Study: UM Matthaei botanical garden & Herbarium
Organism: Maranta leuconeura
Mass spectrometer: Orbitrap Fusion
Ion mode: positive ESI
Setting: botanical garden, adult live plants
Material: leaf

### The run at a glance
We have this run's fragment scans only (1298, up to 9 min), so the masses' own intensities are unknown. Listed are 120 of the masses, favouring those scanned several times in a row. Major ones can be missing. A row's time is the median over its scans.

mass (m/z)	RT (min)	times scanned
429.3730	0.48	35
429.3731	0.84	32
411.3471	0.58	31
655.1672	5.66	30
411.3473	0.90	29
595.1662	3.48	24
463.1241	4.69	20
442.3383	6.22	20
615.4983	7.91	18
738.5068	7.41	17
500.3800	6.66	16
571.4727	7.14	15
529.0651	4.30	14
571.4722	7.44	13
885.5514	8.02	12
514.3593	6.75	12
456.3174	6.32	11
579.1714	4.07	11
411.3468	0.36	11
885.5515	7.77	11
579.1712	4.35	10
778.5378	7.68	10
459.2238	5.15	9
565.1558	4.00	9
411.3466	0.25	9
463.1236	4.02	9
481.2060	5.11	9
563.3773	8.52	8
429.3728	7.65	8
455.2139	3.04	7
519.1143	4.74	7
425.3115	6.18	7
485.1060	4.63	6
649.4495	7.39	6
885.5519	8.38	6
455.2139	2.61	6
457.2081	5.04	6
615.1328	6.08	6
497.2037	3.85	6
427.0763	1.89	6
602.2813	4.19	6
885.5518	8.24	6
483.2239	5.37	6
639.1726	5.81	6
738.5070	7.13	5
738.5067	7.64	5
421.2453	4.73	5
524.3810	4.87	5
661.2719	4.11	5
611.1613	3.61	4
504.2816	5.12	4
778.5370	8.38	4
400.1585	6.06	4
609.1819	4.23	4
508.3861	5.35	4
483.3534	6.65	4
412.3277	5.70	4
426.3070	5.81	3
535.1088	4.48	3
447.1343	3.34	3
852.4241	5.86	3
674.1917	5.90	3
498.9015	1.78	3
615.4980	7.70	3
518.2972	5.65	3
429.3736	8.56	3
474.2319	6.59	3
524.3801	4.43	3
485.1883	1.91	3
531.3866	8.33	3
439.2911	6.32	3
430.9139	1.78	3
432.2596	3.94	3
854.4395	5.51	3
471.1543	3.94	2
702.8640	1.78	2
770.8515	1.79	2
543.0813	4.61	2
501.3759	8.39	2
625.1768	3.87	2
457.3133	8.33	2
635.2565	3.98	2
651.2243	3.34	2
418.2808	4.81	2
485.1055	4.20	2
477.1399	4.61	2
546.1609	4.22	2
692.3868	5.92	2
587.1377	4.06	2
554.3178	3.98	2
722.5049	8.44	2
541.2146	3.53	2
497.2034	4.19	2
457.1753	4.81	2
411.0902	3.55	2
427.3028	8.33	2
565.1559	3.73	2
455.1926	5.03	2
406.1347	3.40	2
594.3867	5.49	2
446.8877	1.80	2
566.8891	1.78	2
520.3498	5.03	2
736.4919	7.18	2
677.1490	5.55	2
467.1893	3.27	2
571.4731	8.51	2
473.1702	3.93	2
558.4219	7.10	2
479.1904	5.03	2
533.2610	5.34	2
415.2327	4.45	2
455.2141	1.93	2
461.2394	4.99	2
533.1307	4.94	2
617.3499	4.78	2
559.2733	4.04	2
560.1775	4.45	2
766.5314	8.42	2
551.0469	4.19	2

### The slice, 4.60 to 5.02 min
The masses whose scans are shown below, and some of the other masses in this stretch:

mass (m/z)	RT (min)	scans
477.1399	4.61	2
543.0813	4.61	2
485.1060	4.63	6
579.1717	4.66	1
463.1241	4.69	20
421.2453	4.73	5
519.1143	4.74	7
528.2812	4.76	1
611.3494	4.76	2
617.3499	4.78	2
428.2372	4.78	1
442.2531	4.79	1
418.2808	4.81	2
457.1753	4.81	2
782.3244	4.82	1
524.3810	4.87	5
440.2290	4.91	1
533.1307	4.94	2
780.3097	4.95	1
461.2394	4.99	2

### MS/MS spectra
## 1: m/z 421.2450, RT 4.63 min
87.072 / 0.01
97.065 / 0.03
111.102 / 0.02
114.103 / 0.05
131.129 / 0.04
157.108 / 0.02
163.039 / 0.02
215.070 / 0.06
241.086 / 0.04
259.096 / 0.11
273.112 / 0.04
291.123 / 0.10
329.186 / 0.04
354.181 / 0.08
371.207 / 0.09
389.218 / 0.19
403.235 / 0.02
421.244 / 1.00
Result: Losses from the precursor: H2O to 403.235, CH4O to 389.218. Low-mass fragments fit 157.108 C6H13N4O+, 131.129 C5H15N4+, 114.103 C5H12N3+, 97.065 C6H9O+. Ranked ion formulas (unconfirmed): C21H33N4O5+, score 0.47.

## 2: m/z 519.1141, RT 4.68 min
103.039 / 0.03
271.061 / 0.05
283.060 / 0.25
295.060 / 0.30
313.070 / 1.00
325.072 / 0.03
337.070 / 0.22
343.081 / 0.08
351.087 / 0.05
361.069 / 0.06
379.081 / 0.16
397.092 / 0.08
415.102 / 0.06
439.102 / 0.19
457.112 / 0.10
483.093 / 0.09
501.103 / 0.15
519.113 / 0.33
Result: The ion is C24H23O13+.
Annotated peaks:
271.061 C15H11O5+
283.060 C16H11O5+
295.060 C17H11O5+
313.070 C17H13O6+
337.070 C19H13O6+
343.081 C18H15O7+
351.087 C20H15O6+
361.069 C21H13O6+
379.081 C21H15O7+
397.092 C21H17O8+
415.102 C21H19O9+
439.102 C23H19O9+ (CH4O4 lost)
457.112 C23H21O10+ (CH2O3 lost)
483.093 C24H19O11+ (2 H2O lost)
501.103 C24H21O12+ (H2O lost)
519.113 C24H23O13+ (precursor)

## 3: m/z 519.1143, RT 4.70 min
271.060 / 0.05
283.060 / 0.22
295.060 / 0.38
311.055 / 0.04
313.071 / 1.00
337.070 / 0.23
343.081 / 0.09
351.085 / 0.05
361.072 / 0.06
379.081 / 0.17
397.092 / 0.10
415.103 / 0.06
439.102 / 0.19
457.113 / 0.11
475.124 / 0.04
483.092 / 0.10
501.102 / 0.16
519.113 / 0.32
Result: Ion C24H23O13+, likely [M+H]+ of C24H22O13; structure open.
Annotated peaks:
271.060 C15H11O5+
283.060 C16H11O5+
295.060 C17H11O5+
313.071 C17H13O6+
337.070 C19H13O6+
343.081 C18H15O7+
351.085 C20H15O6+
361.072 C21H13O6+
379.081 C21H15O7+
397.092 C21H17O8+
415.103 C21H19O9+
439.102 C23H19O9+ (CH4O4 lost)
457.113 C23H21O10+ (CH2O3 lost)
475.124 C23H23O11+ (CO2 lost)
483.092 C24H19O11+ (2 H2O lost)
501.102 C24H21O12+ (H2O lost)
519.113 C24H23O13+ (precursor)

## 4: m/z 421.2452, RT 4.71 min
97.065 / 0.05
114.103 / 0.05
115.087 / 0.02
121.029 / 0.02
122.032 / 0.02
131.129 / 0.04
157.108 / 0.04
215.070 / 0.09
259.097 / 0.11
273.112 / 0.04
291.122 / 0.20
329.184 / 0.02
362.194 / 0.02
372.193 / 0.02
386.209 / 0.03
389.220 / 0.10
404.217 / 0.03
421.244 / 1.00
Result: Losses from the precursor: CH4O to 389.220, H2O + NH3 to 386.209. Ranked ion formulas (unconfirmed): C21H33N4O5+, score 0.63. If right, neutral C21H32N4O5, [M+H]+. Assuming C21H33N4O5+: peaks explained: 404.217 C21H30N3O5+, 389.220 C20H29N4O4+, 386.209 C21H28N3O4+, 372.193 C20H26N3O4+, 329.184 C14H25N4O5+, 291.122 C16H19O5+, 273.112 C16H17O4+, 259.097 C15H15O4+, 215.070 C13H11O3+, 157.108 C6H13N4O+, 131.129 C5H15N4+, 121.029 C7H5O2+, 115.087 C5H11N2O+, 114.103 C5H12N3+, 97.065 C6H9O+.

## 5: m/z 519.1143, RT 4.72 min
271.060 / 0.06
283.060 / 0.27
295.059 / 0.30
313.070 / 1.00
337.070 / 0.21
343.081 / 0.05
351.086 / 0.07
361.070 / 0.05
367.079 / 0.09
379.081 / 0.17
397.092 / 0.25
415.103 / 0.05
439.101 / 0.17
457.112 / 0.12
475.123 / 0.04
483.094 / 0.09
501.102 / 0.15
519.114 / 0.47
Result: Ion C24H23O13+, likely [M+H]+ of C24H22O13; structure open.
Annotated peaks:
271.060 C15H11O5+
283.060 C16H11O5+
295.059 C17H11O5+
313.070 C17H13O6+
337.070 C19H13O6+
343.081 C18H15O7+
351.086 C20H15O6+
361.070 C21H13O6+
379.081 C21H15O7+
397.092 C21H17O8+
415.103 C21H19O9+
439.101 C23H19O9+ (CH4O4 lost)
457.112 C23H21O10+ (CH2O3 lost)
475.123 C23H23O11+ (CO2 lost)
483.094 C24H19O11+ (2 H2O lost)
501.102 C24H21O12+ (H2O lost)
519.114 C24H23O13+ (precursor)

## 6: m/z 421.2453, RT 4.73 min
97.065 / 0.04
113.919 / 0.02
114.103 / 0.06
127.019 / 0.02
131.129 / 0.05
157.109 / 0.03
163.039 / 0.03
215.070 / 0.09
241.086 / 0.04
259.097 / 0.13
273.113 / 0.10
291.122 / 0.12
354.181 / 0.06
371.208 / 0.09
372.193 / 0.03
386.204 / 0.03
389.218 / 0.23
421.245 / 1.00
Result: Low-mass fragments fit 131.129 C5H15N4+, 97.065 C6H9O+.

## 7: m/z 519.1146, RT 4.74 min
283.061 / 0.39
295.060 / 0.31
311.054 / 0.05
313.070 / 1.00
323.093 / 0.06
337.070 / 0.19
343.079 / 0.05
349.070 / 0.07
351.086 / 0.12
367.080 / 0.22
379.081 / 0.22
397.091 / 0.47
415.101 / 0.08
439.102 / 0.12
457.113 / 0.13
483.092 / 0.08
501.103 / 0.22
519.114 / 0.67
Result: Ion C24H23O13+, likely [M+H]+ of C24H22O13; structure open.
Annotated peaks:
283.061 C16H11O5+
295.060 C17H11O5+
311.054 C17H11O6+
313.070 C17H13O6+
323.093 C19H15O5+
337.070 C19H13O6+
349.070 C20H13O6+
351.086 C20H15O6+
367.080 C20H15O7+
379.081 C21H15O7+
397.091 C21H17O8+
415.101 C21H19O9+
439.102 C23H19O9+ (CH4O4 lost)
457.113 C23H21O10+ (CH2O3 lost)
483.092 C24H19O11+ (2 H2O lost)
501.103 C24H21O12+ (H2O lost)
519.114 C24H23O13+ (precursor)

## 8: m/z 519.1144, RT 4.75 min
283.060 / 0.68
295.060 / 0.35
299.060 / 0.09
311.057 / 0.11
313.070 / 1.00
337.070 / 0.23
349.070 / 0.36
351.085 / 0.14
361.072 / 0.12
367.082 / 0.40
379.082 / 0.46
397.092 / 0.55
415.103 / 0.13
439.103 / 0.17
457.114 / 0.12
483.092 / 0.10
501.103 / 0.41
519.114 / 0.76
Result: Ion C24H23O13+, likely [M+H]+ of C24H22O13; structure open.
Annotated peaks:
283.060 C16H11O5+
295.060 C17H11O5+
299.060 C9H15O11+
311.057 C17H11O6+
313.070 C17H13O6+
337.070 C19H13O6+
349.070 C20H13O6+
361.072 C21H13O6+
367.082 C20H15O7+
379.082 C21H15O7+
397.092 C21H17O8+
415.103 C21H19O9+
439.103 C23H19O9+ (CH4O4 lost)
457.114 C23H21O10+ (CH2O3 lost)
483.092 C24H19O11+ (2 H2O lost)
501.103 C24H21O12+ (H2O lost)
519.114 C24H23O13+ (precursor)

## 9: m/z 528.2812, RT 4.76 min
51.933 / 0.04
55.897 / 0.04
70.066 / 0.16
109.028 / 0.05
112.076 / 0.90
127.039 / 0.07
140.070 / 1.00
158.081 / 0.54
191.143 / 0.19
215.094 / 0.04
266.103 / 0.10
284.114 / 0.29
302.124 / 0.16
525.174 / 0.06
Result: Best ion formula, uncertain: C26H42NO10+.
Annotated peaks:
70.066 C4H8N+
109.028 C6H5O2+
112.076 C6H10NO+
127.039 C6H7O3+
140.070 C7H10NO2+
158.081 C7H12NO3+
191.143 C13H19O+
266.103 C13H16NO5+
284.114 C13H18NO6+
302.124 C13H20NO7+

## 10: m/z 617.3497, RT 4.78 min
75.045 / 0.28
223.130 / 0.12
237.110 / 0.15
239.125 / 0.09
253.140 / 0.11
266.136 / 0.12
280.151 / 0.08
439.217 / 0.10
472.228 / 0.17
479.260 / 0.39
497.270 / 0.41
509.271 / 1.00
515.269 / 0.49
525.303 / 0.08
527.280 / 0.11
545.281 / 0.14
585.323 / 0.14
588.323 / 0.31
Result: Losses from the precursor: CH4O to 585.323. Low-mass fragments fit 75.045 C3H7O2+.

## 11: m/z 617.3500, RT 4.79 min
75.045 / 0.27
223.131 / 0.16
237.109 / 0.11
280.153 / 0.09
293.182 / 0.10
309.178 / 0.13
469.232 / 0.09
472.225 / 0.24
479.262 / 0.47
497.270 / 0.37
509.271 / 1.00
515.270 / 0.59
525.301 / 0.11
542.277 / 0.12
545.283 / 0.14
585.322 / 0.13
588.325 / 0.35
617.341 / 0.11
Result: Losses from the precursor: CH4O to 585.322. Low-mass fragments fit 75.045 C3H7O2+.

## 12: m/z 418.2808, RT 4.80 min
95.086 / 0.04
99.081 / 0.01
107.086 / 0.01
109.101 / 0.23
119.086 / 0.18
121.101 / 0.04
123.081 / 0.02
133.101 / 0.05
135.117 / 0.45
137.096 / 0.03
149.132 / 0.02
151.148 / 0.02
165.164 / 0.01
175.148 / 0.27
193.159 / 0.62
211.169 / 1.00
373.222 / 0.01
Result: Ion C21H40NO7+, likely [M+NH4]+ of C21H36O7; structure open.
Annotated peaks:
95.086 C7H11+
109.101 C8H13+
119.086 C9H11+
121.101 C9H13+
133.101 C10H13+
135.117 C10H15+
175.148 C13H19+
193.159 C13H21O+
211.169 C13H23O2+

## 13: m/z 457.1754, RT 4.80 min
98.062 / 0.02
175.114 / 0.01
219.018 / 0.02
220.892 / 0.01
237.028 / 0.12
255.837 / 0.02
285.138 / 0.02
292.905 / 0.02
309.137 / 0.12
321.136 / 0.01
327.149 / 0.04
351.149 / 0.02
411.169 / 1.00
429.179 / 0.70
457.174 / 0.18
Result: Losses from the precursor: CO to 429.179, CH2O2 to 411.169. Ranked ion formulas (unconfirmed): C19H29N4O7S+, score 0.15.

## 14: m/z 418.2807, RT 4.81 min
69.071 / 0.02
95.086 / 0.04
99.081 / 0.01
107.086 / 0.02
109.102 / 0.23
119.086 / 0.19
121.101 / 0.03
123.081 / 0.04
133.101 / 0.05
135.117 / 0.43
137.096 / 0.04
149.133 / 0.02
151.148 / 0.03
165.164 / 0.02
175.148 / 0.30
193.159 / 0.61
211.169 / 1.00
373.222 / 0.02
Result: Ion C21H40NO7+, likely [M+NH4]+ of C21H36O7; structure open.
Annotated peaks:
95.086 C7H11+
109.102 C8H13+
119.086 C9H11+
133.101 C10H13+
135.117 C10H15+
175.148 C13H19+
193.159 C13H21O+
211.169 C13H23O2+

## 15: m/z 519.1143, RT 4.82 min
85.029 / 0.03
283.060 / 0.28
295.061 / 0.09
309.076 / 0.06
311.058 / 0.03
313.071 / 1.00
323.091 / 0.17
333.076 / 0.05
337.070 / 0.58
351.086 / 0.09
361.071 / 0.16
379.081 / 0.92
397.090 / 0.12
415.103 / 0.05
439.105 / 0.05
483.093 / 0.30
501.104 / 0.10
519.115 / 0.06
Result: Ion C24H23O13+, likely [M+H]+ of C24H22O13; structure open.
Annotated peaks:
283.060 C16H11O5+
295.061 C17H11O5+
309.076 C18H13O5+
313.071 C17H13O6+
323.091 C19H15O5+
333.076 C20H13O5+
337.070 C19H13O6+
351.086 C20H15O6+
361.071 C21H13O6+
379.081 C21H15O7+
397.090 C21H17O8+
415.103 C21H19O9+
439.105 C23H19O9+ (CH4O4 lost)
483.093 C24H19O11+ (2 H2O lost)
501.104 C24H21O12+ (H2O lost)
519.115 C24H23O13+ (precursor)

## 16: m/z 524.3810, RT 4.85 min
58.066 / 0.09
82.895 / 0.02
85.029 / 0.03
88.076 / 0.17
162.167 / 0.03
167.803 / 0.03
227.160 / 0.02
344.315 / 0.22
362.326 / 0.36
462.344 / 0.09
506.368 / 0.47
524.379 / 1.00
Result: Best ion formula, uncertain: C26H54NO9+.
Annotated peaks:
58.066 C3H8N+
85.029 C4H5O2+
88.076 C4H10NO+
344.315 C20H42NO3+
362.326 C20H44NO4+
462.344 C24H48NO7+ (C2H6O2 lost)
506.368 C26H52NO8+ (H2O lost)
524.379 C26H54NO9+ (precursor)

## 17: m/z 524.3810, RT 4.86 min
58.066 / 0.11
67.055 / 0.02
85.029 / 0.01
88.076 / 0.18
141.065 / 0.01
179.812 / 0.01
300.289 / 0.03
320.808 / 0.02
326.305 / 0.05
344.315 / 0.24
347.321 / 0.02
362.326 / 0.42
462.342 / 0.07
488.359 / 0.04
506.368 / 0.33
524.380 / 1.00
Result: Best ion formula, uncertain: C26H54NO9+.
Annotated peaks:
58.066 C3H8N+
67.055 C5H7+
88.076 C4H10NO+
300.289 C18H38NO2+
326.305 C20H40NO2+
344.315 C20H42NO3+
362.326 C20H44NO4+
462.342 C24H48NO7+ (C2H6O2 lost)
488.359 C26H50NO7+ (2 H2O lost)
506.368 C26H52NO8+ (H2O lost)
524.380 C26H54NO9+ (precursor)

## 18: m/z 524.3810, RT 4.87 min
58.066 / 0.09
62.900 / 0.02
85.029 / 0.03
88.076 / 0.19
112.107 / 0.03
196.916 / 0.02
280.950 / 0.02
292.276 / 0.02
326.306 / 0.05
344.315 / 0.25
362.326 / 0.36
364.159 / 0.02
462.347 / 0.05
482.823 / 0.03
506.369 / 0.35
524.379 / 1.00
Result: Best ion formula, uncertain: C26H54NO9+.
Annotated peaks:
58.066 C3H8N+
85.029 C4H5O2+
88.076 C4H10NO+
326.306 C20H40NO2+
344.315 C20H42NO3+
362.326 C20H44NO4+
506.369 C26H52NO8+ (H2O lost)
524.379 C26H54NO9+ (precursor)

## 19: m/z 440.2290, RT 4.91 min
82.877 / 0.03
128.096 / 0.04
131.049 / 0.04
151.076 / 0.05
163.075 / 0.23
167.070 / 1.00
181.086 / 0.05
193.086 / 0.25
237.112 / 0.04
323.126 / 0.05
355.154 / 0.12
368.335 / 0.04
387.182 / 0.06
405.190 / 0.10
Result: Tentatively 5,5'-Dimethoxysecoisolariciresinol, COc1cc(CC(CO)C(CO)Cc2cc(OC)c(O)c(OC)c2)cc(OC)c1O (C22H30O8, [M+NH4]+). Likely class: Dibenzylbutane lignans.
Annotated peaks:
151.076 C9H11O2+
163.075 C10H11O2+
167.070 C9H11O3+
181.086 C10H13O3+
193.086 C11H13O3+
237.112 C13H17O4+
323.126 C20H19O4+
355.154 C21H23O5+
387.182 C22H27O6+ (2 H2O + NH3 lost)
405.190 C22H29O7+ (H2O + NH3 lost)
Chance of each structure for C22H30O8 [M+NH4]+:
5,5'-Dimethoxysecoisolariciresinol, COc1cc(CC(CO)C(CO)Cc2cc(OC)c(O)c(OC)c2)cc(OC)c1O: 0.52
none of these: 0.48

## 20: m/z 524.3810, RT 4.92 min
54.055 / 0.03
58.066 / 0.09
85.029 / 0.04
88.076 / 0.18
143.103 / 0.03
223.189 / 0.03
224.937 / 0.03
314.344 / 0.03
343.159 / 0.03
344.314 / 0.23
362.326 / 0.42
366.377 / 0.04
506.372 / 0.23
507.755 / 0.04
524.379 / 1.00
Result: Best ion formula, uncertain: C26H54NO9+.
Annotated peaks:
58.066 C3H8N+
85.029 C4H5O2+
88.076 C4H10NO+
314.344 C20H44NO+
362.326 C20H44NO4+
506.372 C26H52NO8+ (H2O lost)
524.379 C26H54NO9+ (precursor)

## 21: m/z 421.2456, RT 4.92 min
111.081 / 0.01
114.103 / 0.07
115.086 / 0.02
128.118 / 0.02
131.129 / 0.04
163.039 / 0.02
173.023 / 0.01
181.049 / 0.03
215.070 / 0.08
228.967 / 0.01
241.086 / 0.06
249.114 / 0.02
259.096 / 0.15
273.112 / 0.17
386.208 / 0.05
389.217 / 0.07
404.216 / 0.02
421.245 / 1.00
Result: Losses from the precursor: H2O + NH3 to 386.208. Low-mass fragments fit 131.129 C5H15N4+, 128.118 C6H14N3+, 115.086 C5H11N2O+, 114.103 C5H12N3+, 111.081 C7H11O+. Ranked ion formulas (unconfirmed): C21H33N4O5+, score 0.20.

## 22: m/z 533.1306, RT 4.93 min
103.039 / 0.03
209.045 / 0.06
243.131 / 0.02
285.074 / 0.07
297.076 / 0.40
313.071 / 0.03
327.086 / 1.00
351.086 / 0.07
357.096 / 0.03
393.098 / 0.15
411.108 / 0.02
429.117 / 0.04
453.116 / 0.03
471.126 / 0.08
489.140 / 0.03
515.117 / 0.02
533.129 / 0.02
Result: [M+H]+ of C25H24O13; a weak lead is COc1ccc(-c2cc(=O)c3c(O)c(C4OC(COC(=O)CC(=O)O)C(O)C(O)C4O)c(O)cc3o2)cc1 or something close to it.
Annotated peaks:
209.045 C10H9O5+
297.076 C17H13O5+
327.086 C18H15O6+
351.086 C20H15O6+
393.098 C22H17O7+
533.129 C25H25O13+ (precursor)

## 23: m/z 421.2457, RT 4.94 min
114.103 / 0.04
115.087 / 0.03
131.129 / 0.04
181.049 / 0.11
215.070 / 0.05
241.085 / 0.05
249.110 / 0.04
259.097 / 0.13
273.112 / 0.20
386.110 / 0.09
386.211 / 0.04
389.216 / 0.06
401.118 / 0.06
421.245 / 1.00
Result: Low-mass fragments fit 131.129 C5H15N4+, 115.087 C5H11N2O+.

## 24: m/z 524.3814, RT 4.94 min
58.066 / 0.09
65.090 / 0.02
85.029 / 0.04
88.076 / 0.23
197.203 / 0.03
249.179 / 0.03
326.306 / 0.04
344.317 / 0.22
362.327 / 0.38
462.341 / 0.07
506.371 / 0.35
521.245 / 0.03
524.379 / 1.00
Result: Best ion formula, uncertain: C26H54NO9+.
Annotated peaks:
58.066 C3H8N+
85.029 C4H5O2+
88.076 C4H10NO+
326.306 C20H40NO2+
344.317 C20H42NO3+
362.327 C20H44NO4+
462.341 C24H48NO7+ (C2H6O2 lost)
506.371 C26H52NO8+ (H2O lost)
524.379 C26H54NO9+ (precursor)

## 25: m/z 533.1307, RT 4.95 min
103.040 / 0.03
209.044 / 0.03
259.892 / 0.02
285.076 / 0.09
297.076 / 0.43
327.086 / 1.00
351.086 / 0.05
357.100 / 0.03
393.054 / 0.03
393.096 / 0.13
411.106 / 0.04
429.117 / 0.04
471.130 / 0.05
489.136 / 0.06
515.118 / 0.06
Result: [M+H]+ of C25H24O13; a weak lead is COc1ccc(-c2cc(=O)c3c(O)c(C4OC(COC(=O)CC(=O)O)C(O)C(O)C4O)c(O)cc3o2)cc1 or something close to it.
Annotated peaks:
285.076 C16H13O5+
297.076 C17H13O5+
327.086 C18H15O6+
351.086 C20H15O6+
393.096 C22H17O7+
471.130 C24H23O10+ (CH2O3 lost)
515.118 C25H23O12+ (H2O lost)

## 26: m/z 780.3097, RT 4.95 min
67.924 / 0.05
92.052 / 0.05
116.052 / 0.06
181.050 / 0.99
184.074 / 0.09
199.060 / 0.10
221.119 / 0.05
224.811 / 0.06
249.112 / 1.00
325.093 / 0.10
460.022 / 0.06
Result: [M+NH4]+ of C37H46O17; a weak lead is COc1cc(C(=O)OCC2OC(OCC3C(CO)Cc4cc(OC)c(O)c(OC)c4C3c3cc(OC)c(O)c(OC)c3)C(O)C(O)C2O)cc(OC)c1O or something close to it. Likely class: Lignan glycosides.
Annotated peaks:
181.050 C9H9O4+
199.060 C9H11O5+
249.112 C14H17O4+
325.093 C15H17O8+
Chance of each structure for C37H46O17 [M+NH4]+:
COc1cc(C(=O)OCC2OC(OCC3C(CO)Cc4cc(OC)c(O)c(OC)c4C3c3cc(OC)c(O)c(OC)c3)C(O)C(O)C2O)cc(OC)c1O: 0.42
COc1cc(C(=O)OC2C(OCC3C(CO)Cc4cc(OC)c(O)c(OC)c4C3c3cc(OC)c(O)c(OC)c3)OC(CO)C(O)C2O)cc(OC)c1O: 0.04
none of these: 0.54

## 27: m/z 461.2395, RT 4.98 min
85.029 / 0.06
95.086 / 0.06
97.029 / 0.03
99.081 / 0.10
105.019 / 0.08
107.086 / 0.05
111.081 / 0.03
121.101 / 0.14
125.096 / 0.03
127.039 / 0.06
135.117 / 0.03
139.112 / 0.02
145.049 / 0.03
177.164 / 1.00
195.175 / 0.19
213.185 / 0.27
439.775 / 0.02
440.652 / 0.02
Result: The ion is C22H37O10+.
Annotated peaks:
85.029 C4H5O2+
95.086 C7H11+
99.081 C6H11O+
105.019 C3H5O4+
107.086 C8H11+
121.101 C9H13+
127.039 C6H7O3+
177.164 C13H21+
195.175 C13H23O+
213.185 C13H25O2+

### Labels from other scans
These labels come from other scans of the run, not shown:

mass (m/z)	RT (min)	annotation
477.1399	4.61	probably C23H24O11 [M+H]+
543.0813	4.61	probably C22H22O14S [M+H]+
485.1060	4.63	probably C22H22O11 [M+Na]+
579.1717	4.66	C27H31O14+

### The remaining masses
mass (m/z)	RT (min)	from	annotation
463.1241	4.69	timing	probably [M+H]+ of the molecule that gives 485.1060 (C22H22O11)
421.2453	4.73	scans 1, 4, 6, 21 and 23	unknown
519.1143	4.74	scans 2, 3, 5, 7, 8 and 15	probably C24H22O13 [M+H]+
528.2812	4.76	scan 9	tentatively C26H42NO10+
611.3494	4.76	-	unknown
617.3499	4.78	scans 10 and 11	unknown
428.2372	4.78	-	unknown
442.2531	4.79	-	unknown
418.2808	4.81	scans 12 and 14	probably C21H36O7 [M+NH4]+
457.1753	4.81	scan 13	unknown
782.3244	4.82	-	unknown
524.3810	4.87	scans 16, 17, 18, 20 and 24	tentatively C26H54NO9+
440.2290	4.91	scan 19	tentatively 5,5'-Dimethoxysecoisolariciresinol, C22H30O8 [M+NH4]+
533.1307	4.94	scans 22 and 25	tentatively COc1ccc(-c2cc(=O)c3c(O)c(C4OC(COC(=O)CC(=O)O)C(O)C(O)C4O)c(O)cc3o2)cc1 or an isomer, C25H24O13 [M+H]+
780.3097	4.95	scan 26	tentatively COc1cc(C(=O)OCC2OC(OCC3C(CO)Cc4cc(OC)c(O)c(OC)c4C3c3cc(OC)c(O)c(OC)c3)C(O)C(O)C2O)cc(OC)c1O or an isomer, C37H46O17 [M+NH4]+
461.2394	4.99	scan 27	C22H37O10+

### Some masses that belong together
- At 4.63 min, 2 masses probably come from one molecule, C22H22O11: 485.1060 [M+Na]+ and 463.1241 [M+H]+.